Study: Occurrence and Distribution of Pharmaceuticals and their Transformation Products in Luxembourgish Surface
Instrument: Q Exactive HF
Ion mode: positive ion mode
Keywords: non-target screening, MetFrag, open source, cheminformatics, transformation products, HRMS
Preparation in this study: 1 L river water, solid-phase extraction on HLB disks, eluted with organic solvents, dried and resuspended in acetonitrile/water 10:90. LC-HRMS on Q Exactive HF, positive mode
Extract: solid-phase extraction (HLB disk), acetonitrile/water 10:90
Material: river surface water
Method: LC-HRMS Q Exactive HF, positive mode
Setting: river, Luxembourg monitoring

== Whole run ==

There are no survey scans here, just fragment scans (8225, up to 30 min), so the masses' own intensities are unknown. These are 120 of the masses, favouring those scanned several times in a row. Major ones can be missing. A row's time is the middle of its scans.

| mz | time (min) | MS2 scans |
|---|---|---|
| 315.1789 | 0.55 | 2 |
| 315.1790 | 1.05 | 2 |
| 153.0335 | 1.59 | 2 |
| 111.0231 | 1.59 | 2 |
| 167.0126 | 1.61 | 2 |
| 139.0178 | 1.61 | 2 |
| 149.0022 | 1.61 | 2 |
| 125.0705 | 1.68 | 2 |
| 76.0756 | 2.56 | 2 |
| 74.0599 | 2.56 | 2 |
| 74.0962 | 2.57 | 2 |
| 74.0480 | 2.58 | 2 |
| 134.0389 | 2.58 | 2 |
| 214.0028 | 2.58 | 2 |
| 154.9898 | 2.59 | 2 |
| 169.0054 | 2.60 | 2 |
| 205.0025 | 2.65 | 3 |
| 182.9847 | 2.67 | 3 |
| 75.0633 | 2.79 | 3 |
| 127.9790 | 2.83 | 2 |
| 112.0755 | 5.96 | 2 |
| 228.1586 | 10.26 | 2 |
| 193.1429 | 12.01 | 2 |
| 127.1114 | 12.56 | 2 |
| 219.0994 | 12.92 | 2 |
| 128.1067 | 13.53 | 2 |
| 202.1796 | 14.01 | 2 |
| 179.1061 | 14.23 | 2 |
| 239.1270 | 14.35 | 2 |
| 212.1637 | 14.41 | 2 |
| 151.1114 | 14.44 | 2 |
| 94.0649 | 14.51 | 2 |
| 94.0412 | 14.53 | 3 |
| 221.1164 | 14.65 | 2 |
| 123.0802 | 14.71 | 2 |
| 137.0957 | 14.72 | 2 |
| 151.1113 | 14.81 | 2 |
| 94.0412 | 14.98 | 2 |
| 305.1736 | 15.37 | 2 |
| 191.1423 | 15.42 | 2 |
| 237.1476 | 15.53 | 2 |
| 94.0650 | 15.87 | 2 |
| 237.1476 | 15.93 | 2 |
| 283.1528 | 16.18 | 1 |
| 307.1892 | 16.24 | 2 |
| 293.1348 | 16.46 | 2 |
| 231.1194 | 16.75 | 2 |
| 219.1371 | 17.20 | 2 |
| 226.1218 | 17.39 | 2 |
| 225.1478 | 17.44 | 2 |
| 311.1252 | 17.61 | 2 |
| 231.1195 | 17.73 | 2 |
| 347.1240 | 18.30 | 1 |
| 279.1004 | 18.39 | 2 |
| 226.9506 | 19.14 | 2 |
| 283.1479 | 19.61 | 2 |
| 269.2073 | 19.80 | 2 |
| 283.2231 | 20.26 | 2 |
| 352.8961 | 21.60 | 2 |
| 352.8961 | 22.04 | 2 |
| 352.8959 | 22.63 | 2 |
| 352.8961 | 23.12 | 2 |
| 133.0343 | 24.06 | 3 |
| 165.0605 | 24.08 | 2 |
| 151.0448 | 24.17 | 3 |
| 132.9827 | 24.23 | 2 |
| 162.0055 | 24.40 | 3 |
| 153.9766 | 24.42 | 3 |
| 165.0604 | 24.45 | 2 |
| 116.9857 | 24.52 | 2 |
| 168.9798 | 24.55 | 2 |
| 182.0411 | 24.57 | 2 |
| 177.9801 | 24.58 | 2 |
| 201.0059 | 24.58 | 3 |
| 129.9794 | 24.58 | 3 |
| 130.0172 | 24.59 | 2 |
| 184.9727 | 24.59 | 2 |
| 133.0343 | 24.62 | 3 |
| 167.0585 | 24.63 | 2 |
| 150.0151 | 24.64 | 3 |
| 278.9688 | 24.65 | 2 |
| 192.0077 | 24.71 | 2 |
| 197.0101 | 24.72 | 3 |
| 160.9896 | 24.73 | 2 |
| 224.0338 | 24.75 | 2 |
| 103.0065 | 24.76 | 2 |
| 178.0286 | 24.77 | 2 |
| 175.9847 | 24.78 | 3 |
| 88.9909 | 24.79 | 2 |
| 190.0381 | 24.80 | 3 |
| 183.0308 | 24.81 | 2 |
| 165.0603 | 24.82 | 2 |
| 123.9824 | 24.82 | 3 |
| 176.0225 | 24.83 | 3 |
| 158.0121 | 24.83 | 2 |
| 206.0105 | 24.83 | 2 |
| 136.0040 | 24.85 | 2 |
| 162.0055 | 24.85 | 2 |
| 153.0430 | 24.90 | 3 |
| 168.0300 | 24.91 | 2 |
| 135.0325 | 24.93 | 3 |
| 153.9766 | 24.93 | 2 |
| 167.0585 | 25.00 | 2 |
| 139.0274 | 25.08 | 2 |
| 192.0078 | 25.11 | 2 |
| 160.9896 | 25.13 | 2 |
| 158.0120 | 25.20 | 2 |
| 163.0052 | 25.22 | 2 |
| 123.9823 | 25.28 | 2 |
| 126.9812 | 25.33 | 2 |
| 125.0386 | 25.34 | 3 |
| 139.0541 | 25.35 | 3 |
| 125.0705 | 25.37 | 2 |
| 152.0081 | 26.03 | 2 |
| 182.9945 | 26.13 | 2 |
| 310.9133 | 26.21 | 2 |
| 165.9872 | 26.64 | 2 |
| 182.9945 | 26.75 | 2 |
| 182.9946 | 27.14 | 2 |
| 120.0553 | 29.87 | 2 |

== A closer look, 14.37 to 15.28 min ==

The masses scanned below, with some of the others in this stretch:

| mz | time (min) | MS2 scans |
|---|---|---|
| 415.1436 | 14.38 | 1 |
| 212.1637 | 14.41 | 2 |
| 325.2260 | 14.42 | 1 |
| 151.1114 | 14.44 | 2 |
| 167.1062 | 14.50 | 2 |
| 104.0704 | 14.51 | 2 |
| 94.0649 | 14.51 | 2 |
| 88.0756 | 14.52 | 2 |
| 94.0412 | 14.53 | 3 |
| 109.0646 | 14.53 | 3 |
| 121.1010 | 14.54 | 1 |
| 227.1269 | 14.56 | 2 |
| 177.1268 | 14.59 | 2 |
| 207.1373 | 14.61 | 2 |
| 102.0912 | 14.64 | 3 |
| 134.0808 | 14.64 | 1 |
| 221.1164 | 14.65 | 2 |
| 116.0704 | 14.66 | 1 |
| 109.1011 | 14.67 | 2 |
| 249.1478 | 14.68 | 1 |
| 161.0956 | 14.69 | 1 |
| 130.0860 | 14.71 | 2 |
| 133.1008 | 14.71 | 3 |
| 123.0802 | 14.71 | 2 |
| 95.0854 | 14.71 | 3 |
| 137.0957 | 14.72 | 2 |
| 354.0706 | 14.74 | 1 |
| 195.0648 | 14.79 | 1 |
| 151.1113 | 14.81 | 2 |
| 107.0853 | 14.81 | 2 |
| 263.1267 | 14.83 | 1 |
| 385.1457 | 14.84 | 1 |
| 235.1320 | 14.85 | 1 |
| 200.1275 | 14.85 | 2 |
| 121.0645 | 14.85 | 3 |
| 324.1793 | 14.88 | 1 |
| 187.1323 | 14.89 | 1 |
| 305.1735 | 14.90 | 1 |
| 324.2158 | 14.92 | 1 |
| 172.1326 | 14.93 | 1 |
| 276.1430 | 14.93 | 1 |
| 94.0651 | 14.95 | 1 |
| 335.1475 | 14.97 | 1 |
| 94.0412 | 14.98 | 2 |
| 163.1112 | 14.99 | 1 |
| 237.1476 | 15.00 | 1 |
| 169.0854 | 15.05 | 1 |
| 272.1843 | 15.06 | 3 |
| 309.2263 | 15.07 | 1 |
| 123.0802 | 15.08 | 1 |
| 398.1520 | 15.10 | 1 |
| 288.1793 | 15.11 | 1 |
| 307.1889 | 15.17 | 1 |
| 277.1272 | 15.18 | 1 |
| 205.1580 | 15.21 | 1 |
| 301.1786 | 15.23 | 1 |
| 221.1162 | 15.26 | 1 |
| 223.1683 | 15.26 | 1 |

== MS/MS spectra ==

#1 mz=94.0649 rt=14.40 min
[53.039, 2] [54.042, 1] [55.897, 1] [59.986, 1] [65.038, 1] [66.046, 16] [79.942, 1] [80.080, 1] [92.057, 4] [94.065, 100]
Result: Ion formula probably C6H8N+. This ion alone may not settle the call. Estimated probability 0.85.
Peak formulas, by exact mass: 53.039 C4H5+ (loss of C2H3N); 65.038 C5H5+ (loss of CH3N); 94.065 C6H8N+ precursor

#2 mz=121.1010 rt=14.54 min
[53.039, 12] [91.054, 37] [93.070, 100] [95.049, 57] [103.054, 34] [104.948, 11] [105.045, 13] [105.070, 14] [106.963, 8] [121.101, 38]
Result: Composition C9H13+; not identified further. Estimated probability 1.00.
Candidates for C9H14O [M+H-H2O]+, with the chance of each: 2-methylocta-3,5,7-trien-2-ol, C=CC=CC=CC(C)(C)O (0.06); nona-3,5,7-trien-2-ol, CC=CC=CC=CC(C)O (0.06); 2,6-dimethylhept-5-en-3-yn-2-ol, CC(C)=CC#CC(C)(C)O (0.04); other (0.84)
Peak formulas, by exact mass: 53.039 C4H5+ (loss of C5H8); 91.054 C7H7+ (loss of C2H6); 93.070 C7H9+ (loss of C2H4); 105.070 C8H9+ (loss of CH4); 121.101 C9H13+ precursor

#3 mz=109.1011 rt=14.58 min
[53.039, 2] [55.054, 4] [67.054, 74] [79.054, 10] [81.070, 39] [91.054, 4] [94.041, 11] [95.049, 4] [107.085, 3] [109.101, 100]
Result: Composition C8H13+; not identified further. Estimated probability 1.00.
Peak formulas, by exact mass: 55.054 C4H7+ (loss of C4H6); 67.054 C5H7+ (loss of C3H6); 79.054 C6H7+ (loss of C2H6); 81.070 C6H9+ (loss of C2H4); 109.101 C8H13+ precursor

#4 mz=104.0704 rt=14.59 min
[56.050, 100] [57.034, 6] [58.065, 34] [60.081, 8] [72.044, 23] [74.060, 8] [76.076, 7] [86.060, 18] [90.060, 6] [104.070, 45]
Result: Composition C4H10NO2+; not identified further. Estimated probability 1.00.
Peak formulas, by exact mass: 56.050 C3H6N+ (loss of CH4O2); 57.034 C3H5O+ (loss of CH5NO); 58.065 C3H8N+ (loss of CH2O2); 60.081 C3H10N+ (loss of CO2); 72.044 C3H6NO+ (loss of CH4O); 74.060 C3H8NO+ (loss of CH2O); 76.076 C3H10NO+ (loss of CO); 86.060 C4H8NO+ (loss of H2O); 104.070 C4H10NO2+ precursor

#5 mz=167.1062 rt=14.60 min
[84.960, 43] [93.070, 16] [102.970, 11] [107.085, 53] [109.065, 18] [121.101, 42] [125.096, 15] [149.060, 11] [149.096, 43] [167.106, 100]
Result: Composition C10H15O2+; not identified further. Estimated probability 1.00.
Peak formulas, by exact mass: 93.070 C7H9+ (loss of C3H6O2); 107.085 C8H11+ (loss of C2H4O2); 109.065 C7H9O+ (loss of C3H6O); 121.101 C9H13+ (loss of CH2O2); 125.096 C8H13O+ (loss of C2H2O); 149.096 C10H13O+ (loss of H2O); 167.106 C10H15O2+ precursor

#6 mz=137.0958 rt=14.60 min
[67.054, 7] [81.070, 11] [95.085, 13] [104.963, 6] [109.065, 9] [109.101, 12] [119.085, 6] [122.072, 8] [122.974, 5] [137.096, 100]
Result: Composition C9H13O+; not identified further. Estimated probability 1.00.
Peak formulas, by exact mass: 67.054 C5H7+ (loss of C4H6O); 81.070 C6H9+ (loss of C3H4O); 95.085 C7H11+ (loss of C2H2O); 109.065 C7H9O+ (loss of C2H4); 109.101 C8H13+ (loss of CO); 119.085 C9H11+ (loss of H2O); 122.072 C8H10O+•; 137.096 C9H13O+ precursor

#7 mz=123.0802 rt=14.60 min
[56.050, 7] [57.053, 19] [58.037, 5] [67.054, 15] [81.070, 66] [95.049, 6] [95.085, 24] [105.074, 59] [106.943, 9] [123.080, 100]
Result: C8H11O+; most likely C8H10O as [M+H]+. No structure assigned. Estimated probability 0.99.
Candidates for C8H10O [M+H]+, with the chance of each: 4-Ethylphenol, CCc1ccc(O)cc1 (0.06); 2-Methylbenzyl alcohol, Cc1ccccc1CO (0.05); 2-Ethylphenol, CCc1ccccc1O (0.03); other (0.86)
Peak formulas, by exact mass: 67.054 C5H7+ (loss of C3H4O); 81.070 C6H9+ (loss of C2H2O); 95.049 C6H7O+ (loss of C2H4); 95.085 C7H11+ (loss of CO); 123.080 C8H11O+ precursor

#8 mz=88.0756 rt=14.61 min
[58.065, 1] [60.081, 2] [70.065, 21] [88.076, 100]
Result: C4H10NO+; most likely C4H9NO as [M+H]+. No structure assigned. Estimated probability 0.98.
Candidates for C4H9NO [M+H]+, with the chance of each: 2-(1-Aziridinyl)ethanol, OCCN1CC1 (0.18); (1-methylaziridin-2-yl)methanol, CN1CC1CO (0.10); 2-(methylamino)prop-2-en-1-ol, C=C(CO)NC (0.07); other (0.65)
Peak formulas, by exact mass: 58.065 C3H8N+ (loss of CH2O); 60.081 C3H10N+ (loss of CO); 70.065 C4H8N+ (loss of H2O); 88.076 C4H10NO+ precursor

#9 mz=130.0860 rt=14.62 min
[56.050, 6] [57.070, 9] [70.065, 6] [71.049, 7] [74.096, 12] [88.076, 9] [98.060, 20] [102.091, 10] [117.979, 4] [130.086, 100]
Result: Composition C6H12NO2+; not identified further. Estimated probability 1.00.
Peak formulas, by exact mass: 56.050 C3H6N+ (loss of C3H6O2); 57.070 C4H9+ (loss of C2H3NO2); 70.065 C4H8N+ (loss of C2H4O2); 71.049 C4H7O+ (loss of C2H5NO); 74.096 C4H12N+ (loss of C2O2); 88.076 C4H10NO+ (loss of C2H2O); 98.060 C5H8NO+ (loss of CH4O); 102.091 C5H12NO+ (loss of CO); 130.086 C6H12NO2+ precursor

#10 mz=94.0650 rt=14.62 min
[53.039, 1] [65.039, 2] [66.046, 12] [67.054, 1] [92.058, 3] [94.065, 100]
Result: Composition C6H8N+; not identified further. Estimated probability 1.00. Class: Benzene and substituted derivatives.
Peak formulas, by exact mass: 53.039 C4H5+ (loss of C2H3N); 65.039 C5H5+ (loss of CH3N); 67.054 C5H7+ (loss of HCN); 94.065 C6H8N+ precursor

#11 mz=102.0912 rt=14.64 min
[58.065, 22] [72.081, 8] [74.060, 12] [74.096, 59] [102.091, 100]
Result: Composition C5H12NO+; not identified further. Estimated probability 0.94.
Peak formulas, by exact mass: 58.065 C3H8N+ (loss of C2H4O); 72.081 C4H10N+ (loss of CH2O); 74.060 C3H8NO+ (loss of C2H4); 74.096 C4H12N+ (loss of CO); 102.091 C5H12NO+ precursor

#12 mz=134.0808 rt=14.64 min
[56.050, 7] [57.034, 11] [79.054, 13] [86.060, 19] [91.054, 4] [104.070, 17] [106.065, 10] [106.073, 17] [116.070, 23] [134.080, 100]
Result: Tentative formulas, best first: C5H12NO3+ 0.96. Top candidate: [M+H]+ of C5H11NO3. Assuming C5H12NO3+: assigned ions: 116.070 C5H10NO2+, 104.070 C4H10NO2+, 86.060 C4H8NO+, 57.034 C3H5O+, 56.050 C3H6N+. Neutral losses: H2O to 116.070, CH2O to 104.070.

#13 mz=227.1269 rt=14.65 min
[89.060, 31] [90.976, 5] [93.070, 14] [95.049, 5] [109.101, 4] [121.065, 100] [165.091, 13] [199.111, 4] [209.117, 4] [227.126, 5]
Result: Composition C12H19O4+; not identified further. Estimated probability 0.94.
Peak formulas, by exact mass: 89.060 C4H9O2+; 93.070 C7H9+; 95.049 C6H7O+; 109.101 C8H13+; 121.065 C8H9O+; 165.091 C10H13O2+ (loss of C2H6O2); 209.117 C12H17O3+ (loss of H2O); 227.126 C12H19O4+ precursor

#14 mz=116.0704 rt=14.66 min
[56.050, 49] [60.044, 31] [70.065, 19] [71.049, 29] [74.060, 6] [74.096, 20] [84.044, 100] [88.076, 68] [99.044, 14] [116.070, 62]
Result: Composition C5H10NO2+; not identified further. Estimated probability 1.00.
Peak formulas, by exact mass: 56.050 C3H6N+ (loss of C2H4O2); 60.044 C2H6NO+ (loss of C3H4O); 70.065 C4H8N+ (loss of CH2O2); 71.049 C4H7O+ (loss of CH3NO); 74.060 C3H8NO+ (loss of C2H2O); 84.044 C4H6NO+ (loss of CH4O); 88.076 C4H10NO+ (loss of CO); 99.044 C5H7O2+ (loss of NH3); 116.070 C5H10NO2+ precursor

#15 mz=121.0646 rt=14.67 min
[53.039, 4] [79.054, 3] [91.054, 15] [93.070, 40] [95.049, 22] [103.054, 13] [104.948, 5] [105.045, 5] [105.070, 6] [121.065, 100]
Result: Composition C8H9O+; not identified further. Estimated probability 1.00.
Peak formulas, by exact mass: 53.039 C4H5+ (loss of C4H4O); 79.054 C6H7+ (loss of C2H2O); 91.054 C7H7+ (loss of CH2O); 93.070 C7H9+ (loss of CO); 95.049 C6H7O+ (loss of C2H2); 103.054 C8H7+ (loss of H2O); 121.065 C8H9O+ precursor

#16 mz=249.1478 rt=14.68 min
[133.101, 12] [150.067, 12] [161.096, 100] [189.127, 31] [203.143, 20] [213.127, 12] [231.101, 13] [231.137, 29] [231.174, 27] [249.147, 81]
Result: Composition C15H21O3+; not identified further. Estimated probability 1.00. Class: Prenol lipids.
Peak formulas, by exact mass: 133.101 C10H13+; 150.067 C9H10O2+•; 161.096 C11H13O+ (loss of C4H8O2); 189.127 C13H17O+ (loss of C2H4O2); 203.143 C14H19O+ (loss of CH2O2); 213.127 C15H17O+ (loss of 2 H2O); 231.137 C15H19O2+ (loss of H2O); 249.147 C15H21O3+ precursor

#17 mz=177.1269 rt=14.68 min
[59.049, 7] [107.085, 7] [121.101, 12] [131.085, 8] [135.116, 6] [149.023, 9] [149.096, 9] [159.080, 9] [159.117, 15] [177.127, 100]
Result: Composition C12H17O+; not identified further. Estimated probability 1.00.
Peak formulas, by exact mass: 59.049 C3H7O+; 107.085 C8H11+ (loss of C4H6O); 121.101 C9H13+ (loss of C3H4O); 131.085 C10H11+ (loss of C2H6O); 135.116 C10H15+ (loss of C2H2O); 149.096 C10H13O+ (loss of C2H4); 159.117 C12H15+ (loss of H2O); 177.127 C12H17O+ precursor

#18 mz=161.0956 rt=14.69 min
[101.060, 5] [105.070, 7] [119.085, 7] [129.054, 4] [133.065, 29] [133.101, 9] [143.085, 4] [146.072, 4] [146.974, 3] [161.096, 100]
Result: Composition C11H13O+; not identified further. Estimated probability 1.00.
Peak formulas, by exact mass: 105.070 C8H9+ (loss of C3H4O); 119.085 C9H11+ (loss of C2H2O); 133.065 C9H9O+ (loss of C2H4); 133.101 C10H13+ (loss of CO); 143.085 C11H11+ (loss of H2O); 146.072 C10H10O+•; 161.096 C11H13O+ precursor

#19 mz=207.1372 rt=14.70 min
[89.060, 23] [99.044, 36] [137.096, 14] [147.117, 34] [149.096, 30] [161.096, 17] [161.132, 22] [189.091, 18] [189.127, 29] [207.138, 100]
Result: Composition C13H19O2+; not identified further. Estimated probability 1.00.
Peak formulas, by exact mass: 99.044 C5H7O2+; 137.096 C9H13O+ (loss of C4H6O); 147.117 C11H15+ (loss of C2H4O2); 149.096 C10H13O+ (loss of C3H6O); 161.096 C11H13O+ (loss of C2H6O); 161.132 C12H17+ (loss of CH2O2); 189.127 C13H17O+ (loss of H2O); 207.138 C13H19O2+ precursor

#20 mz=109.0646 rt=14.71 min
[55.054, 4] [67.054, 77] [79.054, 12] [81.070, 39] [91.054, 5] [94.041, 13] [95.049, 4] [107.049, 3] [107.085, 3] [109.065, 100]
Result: Composition C7H9O+; not identified further. Estimated probability 1.00.
Peak formulas, by exact mass: 55.054 C4H7+ (loss of C3H2O); 67.054 C5H7+ (loss of C2H2O); 79.054 C6H7+ (loss of CH2O); 81.070 C6H9+ (loss of CO); 91.054 C7H7+ (loss of H2O); 94.041 C6H6O+•; 95.049 C6H7O+ (loss of CH2); 109.065 C7H9O+ precursor

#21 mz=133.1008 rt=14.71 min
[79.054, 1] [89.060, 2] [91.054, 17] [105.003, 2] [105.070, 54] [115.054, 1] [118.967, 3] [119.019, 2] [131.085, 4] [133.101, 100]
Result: Composition C10H13+; not identified further. Estimated probability 1.00.
Peak formulas, by exact mass: 91.054 C7H7+ (loss of C3H6); 105.070 C8H9+ (loss of C2H4); 133.101 C10H13+ precursor

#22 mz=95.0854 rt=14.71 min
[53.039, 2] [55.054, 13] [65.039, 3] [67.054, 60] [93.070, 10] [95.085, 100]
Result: Composition C7H11+; not identified further. Estimated probability 1.00.
Peak formulas, by exact mass: 55.054 C4H7+ (loss of C3H4); 65.039 C5H5+ (loss of C2H6); 67.054 C5H7+ (loss of C2H4); 95.085 C7H11+ precursor

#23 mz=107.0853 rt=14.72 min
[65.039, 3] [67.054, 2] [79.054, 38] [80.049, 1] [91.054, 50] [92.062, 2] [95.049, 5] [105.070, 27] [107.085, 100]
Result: Composition C8H11+; not identified further. Estimated probability 1.00.
Peak formulas, by exact mass: 65.039 C5H5+ (loss of C3H6); 79.054 C6H7+ (loss of C2H4); 91.054 C7H7+ (loss of CH4); 107.085 C8H11+ precursor

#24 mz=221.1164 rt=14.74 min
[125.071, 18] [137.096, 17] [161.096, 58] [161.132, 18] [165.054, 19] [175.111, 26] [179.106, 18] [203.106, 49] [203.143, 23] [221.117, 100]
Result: Composition C13H17O3+; not identified further. Estimated probability 1.00.
Candidates for C13H16O3 [M+H]+, with the chance of each: CC(=O)C=CC12OC1(C)C=CC(=O)C2(C)C (0.11); other (0.89)
Peak formulas, by exact mass: 137.096 C9H13O+ (loss of C4H4O2); 161.096 C11H13O+ (loss of C2H4O2); 165.054 C9H9O3+ (loss of C4H8); 175.111 C12H15O+ (loss of CH2O2); 179.106 C11H15O2+ (loss of C2H2O); 203.106 C13H15O2+ (loss of H2O); 221.117 C13H17O3+ precursor

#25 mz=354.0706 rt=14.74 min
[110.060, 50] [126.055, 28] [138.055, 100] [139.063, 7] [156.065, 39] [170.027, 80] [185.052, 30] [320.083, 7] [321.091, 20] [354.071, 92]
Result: Tentative: 4'-O-Demethyl pantoprazole sulfide (C15H13F2N3O3S, [M+H]+), c1(OC(F)F)ccc2nc(SCc3[nH]ccc(=O)c3OC)[nH]c2c1, or a close isomer.
Peak formulas, by exact mass: 110.060 C6H8NO+; 126.055 C6H8NO2+; 138.055 C7H8NO2+; 170.027 C7H8NO2S+; 185.052 C8H7F2N2O+; 320.083 C15H12F2N3O3+ (loss of H2S); 321.091 C15H13F2N3O3+•; 354.071 C15H14F2N3O3S+ precursor

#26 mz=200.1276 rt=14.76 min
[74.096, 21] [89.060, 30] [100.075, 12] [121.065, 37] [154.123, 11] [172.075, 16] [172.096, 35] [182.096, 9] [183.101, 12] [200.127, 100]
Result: Ion formula probably C10H18NO3+. Estimated probability 0.87.
Peak formulas, by exact mass: 89.060 C4H9O2+; 121.065 C8H9O+; 154.123 C9H16NO+ (loss of CH2O2); 172.096 C8H14NO3+ (loss of C2H4); 183.101 C10H15O3+ (loss of NH3); 200.127 C10H18NO3+ precursor

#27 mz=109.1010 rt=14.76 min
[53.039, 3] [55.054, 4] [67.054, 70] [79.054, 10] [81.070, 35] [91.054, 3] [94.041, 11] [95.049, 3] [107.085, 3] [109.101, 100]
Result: Composition C8H13+; not identified further. Estimated probability 1.00.
Peak formulas, by exact mass: 55.054 C4H7+ (loss of C4H6); 67.054 C5H7+ (loss of C3H6); 79.054 C6H7+ (loss of C2H6); 81.070 C6H9+ (loss of C2H4); 109.101 C8H13+ precursor

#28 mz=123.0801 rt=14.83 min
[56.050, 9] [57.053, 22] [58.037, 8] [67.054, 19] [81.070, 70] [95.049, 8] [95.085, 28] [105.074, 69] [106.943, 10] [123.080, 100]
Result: C8H11O+; most likely C8H10O as [M+H]+. No structure assigned. Estimated probability 0.99.
Candidates for C8H10O [M+H]+, with the chance of each: 4-Ethylphenol, CCc1ccc(O)cc1 (0.06); 2-Methylbenzyl alcohol, Cc1ccccc1CO (0.05); 2-Ethylphenol, CCc1ccccc1O (0.03); other (0.86)
Peak formulas, by exact mass: 67.054 C5H7+ (loss of C3H4O); 81.070 C6H9+ (loss of C2H2O); 95.049 C6H7O+ (loss of C2H4); 95.085 C7H11+ (loss of CO); 123.080 C8H11O+ precursor

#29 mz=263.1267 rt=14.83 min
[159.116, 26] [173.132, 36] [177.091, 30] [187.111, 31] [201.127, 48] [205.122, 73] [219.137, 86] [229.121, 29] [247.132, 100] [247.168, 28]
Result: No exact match. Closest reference: artemisinin, CC1CCC2C(C)C(=O)OC3OC4(C)CCC1C32OO4 ([M+H-H2O]+ 265.1434), shifted by -2.0157 (-H2). (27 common, 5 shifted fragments) Ion formula C15H19O4+. The scaffold is a hypothesis.
Peak formulas, by exact mass: 159.116 C12H15+; 173.132 C13H17+ (loss of C2H2O4); 177.091 C11H13O2+ (loss of C4H6O2); 187.111 C13H15O+ (loss of C2H4O3); 201.127 C14H17O+ (loss of CH2O3); 205.122 C13H17O2+ (loss of C2H2O2); 219.137 C14H19O2+ (loss of CO2)

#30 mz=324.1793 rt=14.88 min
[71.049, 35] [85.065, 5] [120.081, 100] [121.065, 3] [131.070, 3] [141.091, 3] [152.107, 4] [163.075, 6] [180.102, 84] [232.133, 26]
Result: Ion formula probably C17H26NO5+. Estimated probability 0.58.
Peak formulas, by exact mass: 71.049 C4H7O+; 85.065 C5H9O+; 120.081 C8H10N+; 152.107 C9H14NO+; 163.075 C10H11O2+; 180.102 C10H14NO2+; 232.133 C14H18NO2+ (loss of C3H8O3)

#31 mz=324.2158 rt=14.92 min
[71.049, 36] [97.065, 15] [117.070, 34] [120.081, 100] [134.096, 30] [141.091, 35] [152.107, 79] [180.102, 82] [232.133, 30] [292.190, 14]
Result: C18H30NO4+; most likely C18H29NO4 as [M+H]+. No structure assigned. Estimated probability 0.79.
Peak formulas, by exact mass: 71.049 C4H7O+; 97.065 C6H9O+; 117.070 C9H9+; 120.081 C8H10N+; 134.096 C9H12N+; 141.091 C8H13O2+; 152.107 C9H14NO+; 180.102 C10H14NO2+; 292.190 C17H26NO3+ (loss of CH4O)

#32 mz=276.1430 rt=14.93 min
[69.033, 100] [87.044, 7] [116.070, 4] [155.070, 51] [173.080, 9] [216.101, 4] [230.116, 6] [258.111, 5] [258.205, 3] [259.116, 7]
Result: C12H22NO6+; most likely C12H18O6 as [M+NH4]+. No structure assigned. Estimated probability 0.97.
Candidates for C12H18O6 [M+NH4]+, with the chance of each: 3,8,12-trimethyl-1,5,9-trioxacyclododecane-2,6,10-trione, CC1CC(=O)OCC(C)C(=O)OC(C)CC(=O)O1 (0.10); C=C(C)C(=O)OCC(O)C(O)COC(=O)C(=C)C (0.08); 4,8,12-trimethyl-1,5,9-trioxacyclododecane-2,6,10-trione, CC1CC(=O)OC(C)CC(=O)OC(C)CC(=O)O1 (0.08); CC=CC(=O)OCC(O)C(O)COC(=O)C=CC (0.07); 3-[3-[(Z)-but-2-enoyl]oxybutanoyloxy]butanoic acid, CC=CC(=O)OC(C)CC(=O)OC(C)CC(=O)O (0.05); other (0.62)
Peak formulas, by exact mass: 69.033 C4H5O+; 87.044 C4H7O2+; 155.070 C8H11O3+; 173.080 C8H13O4+; 259.116 C12H19O6+ (loss of NH3)

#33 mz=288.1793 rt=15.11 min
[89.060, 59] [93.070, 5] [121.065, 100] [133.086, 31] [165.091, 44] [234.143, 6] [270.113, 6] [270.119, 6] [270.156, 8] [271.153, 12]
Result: Likely 2-[2-[2-(2-phenoxyethoxy)ethoxy]ethoxy]ethanol, OCCOCCOCCOCCOc1ccccc1 (C14H22O5, [M+NH4]+). Estimated probability 0.74. Class: Phenol ethers.
Candidates for C14H22O5 [M+NH4]+, with the chance of each: 2-[2-[2-(2-phenoxyethoxy)ethoxy]ethoxy]ethanol, OCCOCCOCCOCCOc1ccccc1 (0.74); other (0.26)
Peak formulas, by exact mass: 89.060 C4H9O2+; 93.070 C7H9+; 121.065 C8H9O+; 133.086 C6H13O3+; 271.153 C14H23O5+ (loss of NH3)

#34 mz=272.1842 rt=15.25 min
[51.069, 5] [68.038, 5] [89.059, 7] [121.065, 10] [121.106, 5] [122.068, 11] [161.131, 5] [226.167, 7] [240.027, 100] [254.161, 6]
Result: Ion formula probably C14H26NO4+. A better scan would help confirm this. Some main peaks are unassigned, so the spectrum may be mixed.

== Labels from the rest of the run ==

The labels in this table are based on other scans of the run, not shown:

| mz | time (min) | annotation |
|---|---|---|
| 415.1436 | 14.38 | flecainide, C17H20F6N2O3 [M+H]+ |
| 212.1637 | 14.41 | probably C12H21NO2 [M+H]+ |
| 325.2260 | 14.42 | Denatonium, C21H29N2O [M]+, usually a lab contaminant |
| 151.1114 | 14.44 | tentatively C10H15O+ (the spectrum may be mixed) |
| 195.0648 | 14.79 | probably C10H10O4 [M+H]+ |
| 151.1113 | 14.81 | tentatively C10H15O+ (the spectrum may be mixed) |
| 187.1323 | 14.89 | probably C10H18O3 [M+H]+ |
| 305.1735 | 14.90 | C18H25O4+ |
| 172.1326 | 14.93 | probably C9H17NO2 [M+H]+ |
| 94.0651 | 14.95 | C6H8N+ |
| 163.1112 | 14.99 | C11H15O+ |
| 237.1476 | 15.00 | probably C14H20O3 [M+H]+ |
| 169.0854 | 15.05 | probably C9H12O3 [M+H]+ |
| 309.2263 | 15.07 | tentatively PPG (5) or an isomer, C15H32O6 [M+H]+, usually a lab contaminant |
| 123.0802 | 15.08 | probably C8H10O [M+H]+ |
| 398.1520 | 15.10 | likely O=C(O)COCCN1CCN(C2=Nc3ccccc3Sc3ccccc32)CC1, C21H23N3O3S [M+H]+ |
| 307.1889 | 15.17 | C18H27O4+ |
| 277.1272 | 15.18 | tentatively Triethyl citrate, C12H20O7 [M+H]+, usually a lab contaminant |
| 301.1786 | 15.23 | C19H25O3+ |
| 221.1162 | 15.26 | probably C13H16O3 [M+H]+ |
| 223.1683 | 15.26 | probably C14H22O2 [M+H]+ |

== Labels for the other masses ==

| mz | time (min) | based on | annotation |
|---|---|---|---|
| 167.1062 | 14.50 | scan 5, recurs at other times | C10H15O2+ (perhaps background, or a peak's tail) |
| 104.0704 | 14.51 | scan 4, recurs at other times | C4H10NO2+ (perhaps background, or a peak's tail) |
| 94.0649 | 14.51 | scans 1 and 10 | tentatively C6H8N+ |
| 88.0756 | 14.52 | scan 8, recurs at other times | probably C4H9NO [M+H]+ (perhaps background, or a peak's tail) |
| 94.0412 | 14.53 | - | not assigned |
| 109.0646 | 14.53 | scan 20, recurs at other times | C7H9O+ (perhaps background, or a peak's tail) |
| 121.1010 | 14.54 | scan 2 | C9H13+ |
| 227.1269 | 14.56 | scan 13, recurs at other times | C12H19O4+ (perhaps background, or a peak's tail) |
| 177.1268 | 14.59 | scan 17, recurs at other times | C12H17O+ (perhaps background, or a peak's tail) |
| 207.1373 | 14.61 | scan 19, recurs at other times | C13H19O2+ (perhaps background, or a peak's tail) |
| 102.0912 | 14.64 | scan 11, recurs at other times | C5H12NO+ (perhaps background, or a peak's tail) |
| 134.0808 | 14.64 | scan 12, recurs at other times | not assigned (perhaps background, or a peak's tail) |
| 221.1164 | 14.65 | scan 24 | C13H17O3+ |
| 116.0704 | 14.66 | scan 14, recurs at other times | C5H10NO2+ (perhaps background, or a peak's tail) |
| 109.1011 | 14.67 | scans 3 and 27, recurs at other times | C8H13+ (perhaps background, or a peak's tail) |
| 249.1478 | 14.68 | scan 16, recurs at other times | C15H21O3+ (perhaps background, or a peak's tail) |
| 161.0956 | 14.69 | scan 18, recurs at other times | C11H13O+ (perhaps background, or a peak's tail) |
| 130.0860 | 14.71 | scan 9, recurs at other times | C6H12NO2+ (perhaps background, or a peak's tail) |
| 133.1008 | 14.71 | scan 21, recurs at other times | C10H13+ (perhaps background, or a peak's tail) |
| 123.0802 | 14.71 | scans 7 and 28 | probably C8H10O [M+H]+ |
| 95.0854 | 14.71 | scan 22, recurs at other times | C7H11+ (perhaps background, or a peak's tail) |
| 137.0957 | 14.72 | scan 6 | C9H13O+ |
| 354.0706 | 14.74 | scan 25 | tentatively 4'-O-Demethyl pantoprazole sulfide or an isomer, C15H13F2N3O3S [M+H]+ |
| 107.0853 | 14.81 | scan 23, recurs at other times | C8H11+ (perhaps background, or a peak's tail) |
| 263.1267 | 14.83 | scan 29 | C15H19O4+ |
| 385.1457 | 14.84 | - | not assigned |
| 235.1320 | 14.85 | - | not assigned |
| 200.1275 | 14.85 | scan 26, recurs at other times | tentatively C10H18NO3+ (perhaps background, or a peak's tail) |
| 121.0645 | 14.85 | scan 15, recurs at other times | C8H9O+ (perhaps background, or a peak's tail) |
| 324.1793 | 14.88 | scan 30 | tentatively C17H26NO5+ |
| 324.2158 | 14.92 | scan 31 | probably C18H29NO4 [M+H]+ |
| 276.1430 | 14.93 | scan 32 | probably C12H18O6 [M+NH4]+ |
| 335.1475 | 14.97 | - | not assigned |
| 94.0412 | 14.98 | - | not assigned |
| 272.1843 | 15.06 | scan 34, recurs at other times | tentatively C14H26NO4+ (the spectrum may be mixed) (perhaps background, or a peak's tail) |
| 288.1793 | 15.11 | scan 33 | likely 2-[2-[2-(2-phenoxyethoxy)ethoxy]ethoxy]ethanol, C14H22O5 [M+NH4]+, usually a lab contaminant |
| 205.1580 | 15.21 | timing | probably [M+H-H2O]+ of the molecule that gives 223.1683 (C14H22O2) |

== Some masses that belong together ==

- At 15.26 min, 2 masses probably come from one molecule, C14H22O2: 223.1683 [M+H]+ and 205.1580 [M+H-H2O]+.